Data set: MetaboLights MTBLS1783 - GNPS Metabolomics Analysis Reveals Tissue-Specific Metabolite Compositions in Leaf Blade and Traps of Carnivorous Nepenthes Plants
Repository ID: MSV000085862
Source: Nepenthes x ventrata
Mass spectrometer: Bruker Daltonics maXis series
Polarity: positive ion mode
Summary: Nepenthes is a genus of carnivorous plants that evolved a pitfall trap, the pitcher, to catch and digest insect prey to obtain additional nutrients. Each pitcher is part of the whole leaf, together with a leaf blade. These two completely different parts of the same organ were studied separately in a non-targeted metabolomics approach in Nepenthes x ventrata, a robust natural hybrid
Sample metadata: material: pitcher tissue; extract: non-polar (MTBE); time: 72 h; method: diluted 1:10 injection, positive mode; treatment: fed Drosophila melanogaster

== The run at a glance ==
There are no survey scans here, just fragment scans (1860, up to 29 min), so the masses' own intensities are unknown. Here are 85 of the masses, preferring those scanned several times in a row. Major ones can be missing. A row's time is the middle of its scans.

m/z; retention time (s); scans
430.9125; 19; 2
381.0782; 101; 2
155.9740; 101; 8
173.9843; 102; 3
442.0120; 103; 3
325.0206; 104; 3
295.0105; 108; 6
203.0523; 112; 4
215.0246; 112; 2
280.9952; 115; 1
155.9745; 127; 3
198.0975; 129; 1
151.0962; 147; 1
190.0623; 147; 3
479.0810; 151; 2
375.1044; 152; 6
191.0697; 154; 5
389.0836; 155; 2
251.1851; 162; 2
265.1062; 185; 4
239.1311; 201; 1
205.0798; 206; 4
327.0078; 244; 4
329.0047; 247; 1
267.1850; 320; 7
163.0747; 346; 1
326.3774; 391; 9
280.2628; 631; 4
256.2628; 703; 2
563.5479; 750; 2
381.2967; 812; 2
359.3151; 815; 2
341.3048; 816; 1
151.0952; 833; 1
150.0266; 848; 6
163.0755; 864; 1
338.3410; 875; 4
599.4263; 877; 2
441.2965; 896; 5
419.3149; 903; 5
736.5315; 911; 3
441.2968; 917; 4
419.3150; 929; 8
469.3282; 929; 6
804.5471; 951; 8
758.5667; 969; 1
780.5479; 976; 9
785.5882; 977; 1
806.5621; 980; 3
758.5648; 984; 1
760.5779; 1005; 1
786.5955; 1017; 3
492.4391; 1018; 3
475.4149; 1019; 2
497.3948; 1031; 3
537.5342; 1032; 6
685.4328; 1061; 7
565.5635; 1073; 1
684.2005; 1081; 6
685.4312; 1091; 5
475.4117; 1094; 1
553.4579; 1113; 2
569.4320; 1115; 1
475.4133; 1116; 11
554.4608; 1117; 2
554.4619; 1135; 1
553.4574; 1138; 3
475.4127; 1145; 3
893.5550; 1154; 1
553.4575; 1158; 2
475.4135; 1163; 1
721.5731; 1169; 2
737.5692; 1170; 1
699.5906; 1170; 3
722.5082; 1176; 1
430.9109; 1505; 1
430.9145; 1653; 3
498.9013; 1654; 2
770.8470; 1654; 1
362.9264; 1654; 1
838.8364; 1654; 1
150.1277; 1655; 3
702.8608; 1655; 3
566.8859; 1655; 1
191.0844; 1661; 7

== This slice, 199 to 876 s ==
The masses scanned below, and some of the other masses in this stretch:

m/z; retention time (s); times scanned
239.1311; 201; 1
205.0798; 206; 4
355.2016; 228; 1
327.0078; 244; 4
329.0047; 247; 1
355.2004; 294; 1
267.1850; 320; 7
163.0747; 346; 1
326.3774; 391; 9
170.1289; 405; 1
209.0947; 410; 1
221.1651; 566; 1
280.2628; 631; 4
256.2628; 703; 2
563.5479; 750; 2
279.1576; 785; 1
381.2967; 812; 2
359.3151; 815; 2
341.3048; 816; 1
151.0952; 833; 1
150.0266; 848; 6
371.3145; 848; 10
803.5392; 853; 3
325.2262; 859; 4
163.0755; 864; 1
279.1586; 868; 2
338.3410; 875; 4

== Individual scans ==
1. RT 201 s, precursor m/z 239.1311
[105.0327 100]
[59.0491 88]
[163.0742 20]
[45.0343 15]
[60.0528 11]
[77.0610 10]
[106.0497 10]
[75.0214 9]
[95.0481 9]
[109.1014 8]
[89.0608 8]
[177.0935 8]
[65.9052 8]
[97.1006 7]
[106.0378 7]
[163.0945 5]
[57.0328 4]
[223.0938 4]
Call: By mass alone: 109.1014 C8H13+, 97.1006 C7H13+, 59.0491 C3H7O+, 45.0343 C2H5O+.

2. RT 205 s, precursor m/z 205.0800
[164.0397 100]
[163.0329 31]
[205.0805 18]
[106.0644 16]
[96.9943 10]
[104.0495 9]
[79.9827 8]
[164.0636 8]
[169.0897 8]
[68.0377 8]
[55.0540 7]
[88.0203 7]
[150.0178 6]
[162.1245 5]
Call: Ion C11H13N2S+, likely [M+H]+ of C11H12N2S; structure open. A better scan would help confirm this.
Peak formulas, by exact mass: 205.0805 precursor; 164.0397 C8H8N2S+•; 163.0329 C8H7N2S+ (C3H6 lost); 106.0644 C7H8N+ (C4H5NS lost); 104.0495 C7H6N+; 88.0203 C3H6NS+; 55.0540 C4H7+
Possible structures for C11H12N2S [M+H]+ (probability): 6-methyl-2-prop-2-enylsulfanyl-1H-benzimidazole, C=CCSc1nc2ccc(C)cc2[nH]1, p=0.30; 4-methyl-2-prop-2-enylsulfanyl-1H-benzimidazole, C=CCSc1nc2c(C)cccc2[nH]1, p=0.04; none of these, p=0.66

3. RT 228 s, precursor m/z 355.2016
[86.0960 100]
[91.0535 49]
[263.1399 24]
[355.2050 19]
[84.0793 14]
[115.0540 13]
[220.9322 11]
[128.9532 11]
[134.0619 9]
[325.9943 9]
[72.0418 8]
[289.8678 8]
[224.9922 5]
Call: By mass alone: 115.0540 C9H7+, 86.0960 C5H12N+.

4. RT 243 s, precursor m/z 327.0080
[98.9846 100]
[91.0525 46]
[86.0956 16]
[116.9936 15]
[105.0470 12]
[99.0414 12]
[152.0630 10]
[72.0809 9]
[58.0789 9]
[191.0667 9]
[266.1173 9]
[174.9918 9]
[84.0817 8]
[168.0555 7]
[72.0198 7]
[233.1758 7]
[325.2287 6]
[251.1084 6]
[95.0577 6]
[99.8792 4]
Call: By mass alone: 86.0956 C5H12N+, 84.0817 C5H10N+, 72.0809 C4H10N+.

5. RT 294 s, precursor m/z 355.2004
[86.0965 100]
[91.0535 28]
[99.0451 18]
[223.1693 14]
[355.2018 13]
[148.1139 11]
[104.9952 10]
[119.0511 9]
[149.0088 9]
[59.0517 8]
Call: Ion formula probably C21H27N2O3+.
Peak formulas, by exact mass: 355.2018 precursor; 223.1693 C14H23O2+; 99.0451 C5H7O2+; 91.0535 C7H7+; 86.0965 C5H12N+

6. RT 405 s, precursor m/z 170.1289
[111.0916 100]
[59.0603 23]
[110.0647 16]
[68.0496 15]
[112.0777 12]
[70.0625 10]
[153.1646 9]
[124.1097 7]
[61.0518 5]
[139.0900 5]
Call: Ion C8H16N3O+, likely [M+H]+ of C8H15N3O; structure open.
Peak formulas, by exact mass: 111.0916 C6H11N2+ (C2H5NO lost); 68.0496 C4H6N+; 59.0603 C2H7N2+

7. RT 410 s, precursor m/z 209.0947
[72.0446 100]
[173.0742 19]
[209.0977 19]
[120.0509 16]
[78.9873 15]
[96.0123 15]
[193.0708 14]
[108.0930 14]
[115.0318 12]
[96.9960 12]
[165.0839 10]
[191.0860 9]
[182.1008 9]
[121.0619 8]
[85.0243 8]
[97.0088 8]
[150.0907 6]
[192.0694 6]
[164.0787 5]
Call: Ion formula probably C7H17N2O3S+. The call may need more than this one scan.
Peak formulas, by exact mass: 192.0694 C7H14NO3S+ (NH3 lost); 173.0742 C7H13N2OS+ (2 H2O lost); 115.0318 C4H7N2S+; 96.9960 CH5O3S+; 96.0123 CH6NO2S+; 72.0446 C3H6NO+

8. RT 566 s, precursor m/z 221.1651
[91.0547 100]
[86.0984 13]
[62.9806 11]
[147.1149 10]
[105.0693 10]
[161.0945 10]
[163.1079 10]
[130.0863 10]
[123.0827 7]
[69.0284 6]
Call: Ion formula probably C13H21N2O+. The call may need more than this one scan.
Peak formulas, by exact mass: 105.0693 C8H9+; 91.0547 C7H7+

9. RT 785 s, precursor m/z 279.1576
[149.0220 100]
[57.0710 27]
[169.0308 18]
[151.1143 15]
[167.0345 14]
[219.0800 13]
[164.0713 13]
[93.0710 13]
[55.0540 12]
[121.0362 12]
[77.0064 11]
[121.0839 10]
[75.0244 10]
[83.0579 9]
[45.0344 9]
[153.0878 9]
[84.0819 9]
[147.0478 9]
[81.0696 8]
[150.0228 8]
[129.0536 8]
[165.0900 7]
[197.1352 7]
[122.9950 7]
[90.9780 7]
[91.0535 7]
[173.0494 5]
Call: Ion C16H23O4+, likely [M+H]+ of C16H22O4; structure open. Likely class: Benzene and substituted derivatives.
Peak formulas, by exact mass: 167.0345 C8H7O4+; 165.0900 C10H13O2+; 149.0220 C8H5O3+; 129.0536 C6H9O3+; 91.0535 C7H7+; 81.0696 C6H9+; 57.0710 C4H9+; 55.0540 C4H7+; 45.0344 C2H5O+

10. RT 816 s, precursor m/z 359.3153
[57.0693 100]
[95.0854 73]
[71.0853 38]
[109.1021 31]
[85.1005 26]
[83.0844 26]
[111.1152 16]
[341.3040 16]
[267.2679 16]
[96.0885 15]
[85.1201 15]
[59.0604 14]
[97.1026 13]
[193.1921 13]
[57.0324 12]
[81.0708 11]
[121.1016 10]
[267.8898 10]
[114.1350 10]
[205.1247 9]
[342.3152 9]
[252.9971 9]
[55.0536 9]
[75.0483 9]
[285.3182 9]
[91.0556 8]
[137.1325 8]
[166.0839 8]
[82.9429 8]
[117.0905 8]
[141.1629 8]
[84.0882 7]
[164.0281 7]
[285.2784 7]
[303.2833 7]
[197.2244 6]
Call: Tentative: MG 18:0 (C21H42O4, [M+H]+). Belongs to monoacylglycerol.
Peak formulas, by exact mass: 341.3040 C21H41O3+ (H2O lost); 285.2784 C18H37O2+ (C3H6O2 lost); 267.2679 C18H35O+ (C3H8O3 lost); 137.1325 C10H17+; 121.1016 C9H13+; 109.1021 C8H13+; 95.0854 C7H11+; 85.1005 C6H13+; 83.0844 C6H11+; 81.0708 C6H9+; 71.0853 C5H11+; 57.0693 C4H9+; 57.0324 C3H5O+; 55.0536 C4H7+

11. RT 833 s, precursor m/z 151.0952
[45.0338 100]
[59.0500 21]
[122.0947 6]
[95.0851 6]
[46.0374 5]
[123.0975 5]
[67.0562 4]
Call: Ion formula probably C6H15O4+.
Peak formulas, by exact mass: 59.0500 C3H7O+ (C3H8O3 lost); 45.0338 C2H5O+

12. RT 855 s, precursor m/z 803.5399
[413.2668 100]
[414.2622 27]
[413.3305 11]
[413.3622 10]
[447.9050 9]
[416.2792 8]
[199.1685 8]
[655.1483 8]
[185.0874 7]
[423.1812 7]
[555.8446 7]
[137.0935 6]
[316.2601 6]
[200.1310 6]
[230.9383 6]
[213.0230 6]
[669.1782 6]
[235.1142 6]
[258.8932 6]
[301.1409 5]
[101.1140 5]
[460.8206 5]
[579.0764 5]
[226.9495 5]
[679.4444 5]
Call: The ion is C48H76NaO8+. Likely class: Steroids and steroid derivatives.
Peak formulas, by exact mass: 423.1812 C25H27O6+; 414.2622 C22H38O7+•; 413.3622 C25H49O4+; 199.1685 C12H23O2+; 137.0935 C7H14NaO+

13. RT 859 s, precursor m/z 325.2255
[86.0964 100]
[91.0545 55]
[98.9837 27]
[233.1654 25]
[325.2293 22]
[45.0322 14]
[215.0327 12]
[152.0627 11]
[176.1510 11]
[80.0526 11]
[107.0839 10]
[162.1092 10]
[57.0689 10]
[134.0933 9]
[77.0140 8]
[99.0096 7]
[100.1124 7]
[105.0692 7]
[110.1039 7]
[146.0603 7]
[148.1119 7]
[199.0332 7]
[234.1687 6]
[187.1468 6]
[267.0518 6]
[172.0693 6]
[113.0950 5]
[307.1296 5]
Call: The ion is C21H29N2O+. Likely class: Carboxylic acids and derivatives.
Peak formulas, by exact mass: 325.2293 precursor; 233.1654 C14H21N2O+ (C7H8 lost); 187.1468 C14H19+; 152.0627 C12H8+•; 148.1119 C10H14N+; 146.0603 C9H8NO+; 113.0950 C7H13O+; 105.0692 C8H9+; 100.1124 C6H14N+; 91.0545 C7H7+; 86.0964 C5H12N+; 77.0140 C4HN2+; 57.0689 C4H9+; 45.0322 C2H5O+

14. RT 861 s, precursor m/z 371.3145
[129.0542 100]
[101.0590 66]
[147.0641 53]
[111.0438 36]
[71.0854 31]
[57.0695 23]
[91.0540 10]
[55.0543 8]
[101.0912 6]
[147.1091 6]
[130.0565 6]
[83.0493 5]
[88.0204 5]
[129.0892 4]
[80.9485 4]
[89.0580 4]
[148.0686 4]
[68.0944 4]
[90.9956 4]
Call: Tentative: Di(2-ethylhexyl) adipate (C22H42O4, [M+H]+), CCCCC(CC)COC(=O)CCCCC(=O)OCC(CC)CCCC, or a close isomer.
Peak formulas, by exact mass: 147.0641 C6H11O4+; 129.0542 C6H9O3+; 111.0438 C6H7O2+; 101.0590 C5H9O2+; 83.0493 C5H7O+; 71.0854 C5H11+; 57.0695 C4H9+; 55.0543 C4H7+

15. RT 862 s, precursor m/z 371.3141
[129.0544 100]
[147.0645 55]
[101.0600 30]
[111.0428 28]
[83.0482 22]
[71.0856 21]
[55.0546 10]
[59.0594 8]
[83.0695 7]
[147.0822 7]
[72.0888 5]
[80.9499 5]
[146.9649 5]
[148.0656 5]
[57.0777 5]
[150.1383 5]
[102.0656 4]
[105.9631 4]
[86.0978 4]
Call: C22H42O4, [M+H]+: Di(2-ethylhexyl) adipate or an isomer (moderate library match). CCCCC(CC)COC(=O)CCCCC(=O)OCC(CC)CCCC.
Peak formulas, by exact mass: 147.0645 C6H11O4+; 129.0544 C6H9O3+; 111.0428 C6H7O2+; 101.0600 C5H9O2+; 83.0482 C5H7O+; 71.0856 C5H11+; 55.0546 C4H7+

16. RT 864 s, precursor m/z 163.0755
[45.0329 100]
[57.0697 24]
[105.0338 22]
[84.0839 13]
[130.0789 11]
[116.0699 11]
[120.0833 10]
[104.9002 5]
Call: Ion C10H11O2+, likely [M+H]+ of C10H10O2; structure open.
Peak formulas, by exact mass: 105.0338 C7H5O+ (C3H6O lost); 45.0329 C2H5O+
Possible structures for C10H10O2 [M+H]+ (probability): Benzoylacetone, CC(=O)CC(=O)c1ccccc1, p=0.18; Allyl benzoate, C=CCOC(=O)c1ccccc1, p=0.14; cyclopropyl benzoate, O=C(OC1CC1)c1ccccc1, p=0.04; none of these, p=0.64

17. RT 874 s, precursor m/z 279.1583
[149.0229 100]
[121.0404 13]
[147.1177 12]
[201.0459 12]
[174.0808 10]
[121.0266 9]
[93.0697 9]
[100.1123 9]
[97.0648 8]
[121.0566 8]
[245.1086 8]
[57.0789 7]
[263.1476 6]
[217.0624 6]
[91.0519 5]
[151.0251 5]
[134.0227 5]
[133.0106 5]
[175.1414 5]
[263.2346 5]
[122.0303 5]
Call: Ion C16H23O4+, likely [M+H]+ of C16H22O4; structure open. Likely class: Benzene and substituted derivatives.
Peak formulas, by exact mass: 149.0229 C8H5O3+; 147.1177 C11H15+; 97.0648 C6H9O+; 93.0697 C7H9+

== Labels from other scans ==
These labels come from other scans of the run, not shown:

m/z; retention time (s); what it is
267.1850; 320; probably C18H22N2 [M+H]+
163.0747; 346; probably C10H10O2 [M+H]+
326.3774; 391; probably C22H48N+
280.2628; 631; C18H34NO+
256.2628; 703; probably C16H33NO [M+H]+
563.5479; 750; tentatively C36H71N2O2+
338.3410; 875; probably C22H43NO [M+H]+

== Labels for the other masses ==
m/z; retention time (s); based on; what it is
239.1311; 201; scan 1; unlabelled
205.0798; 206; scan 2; probably C11H12N2S [M+H]+
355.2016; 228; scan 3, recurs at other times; unlabelled (perhaps background, or a peak's tail)
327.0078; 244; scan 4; unlabelled
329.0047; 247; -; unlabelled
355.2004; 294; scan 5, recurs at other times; tentatively C21H27N2O3+ (perhaps background, or a peak's tail)
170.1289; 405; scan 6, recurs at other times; probably C8H15N3O [M+H]+ (perhaps background, or a peak's tail)
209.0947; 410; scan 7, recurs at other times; tentatively C7H17N2O3S+ (perhaps background, or a peak's tail)
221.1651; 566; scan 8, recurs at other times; tentatively C13H21N2O+ (perhaps background, or a peak's tail)
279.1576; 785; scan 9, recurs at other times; probably C16H22O4 [M+H]+ (perhaps background, or a peak's tail)
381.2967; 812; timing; probably [M+Na]+ of the molecule that gives 359.3151 (tentatively MG 18:0 or an isomer)
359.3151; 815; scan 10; tentatively MG 18:0 or an isomer, C21H42O4 [M+H]+
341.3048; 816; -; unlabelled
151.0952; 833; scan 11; tentatively C6H15O4+
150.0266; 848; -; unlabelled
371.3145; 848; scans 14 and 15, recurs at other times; tentatively Di(2-ethylhexyl) adipate or an isomer, C22H42O4 [M+H]+, usually a lab contaminant (perhaps background, or a peak's tail)
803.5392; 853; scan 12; C48H76NaO8+
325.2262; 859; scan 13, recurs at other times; C21H29N2O+ (perhaps background, or a peak's tail)
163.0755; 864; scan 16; probably C10H10O2 [M+H]+
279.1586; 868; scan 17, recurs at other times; probably C16H22O4 [M+H]+ (perhaps background, or a peak's tail)

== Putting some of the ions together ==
- At 815 s, 2 masses probably come from one molecule, tentatively MG 18:0 or an isomer (C21H42O4): 359.3151 [M+H]+ and 381.2967 [M+Na]+.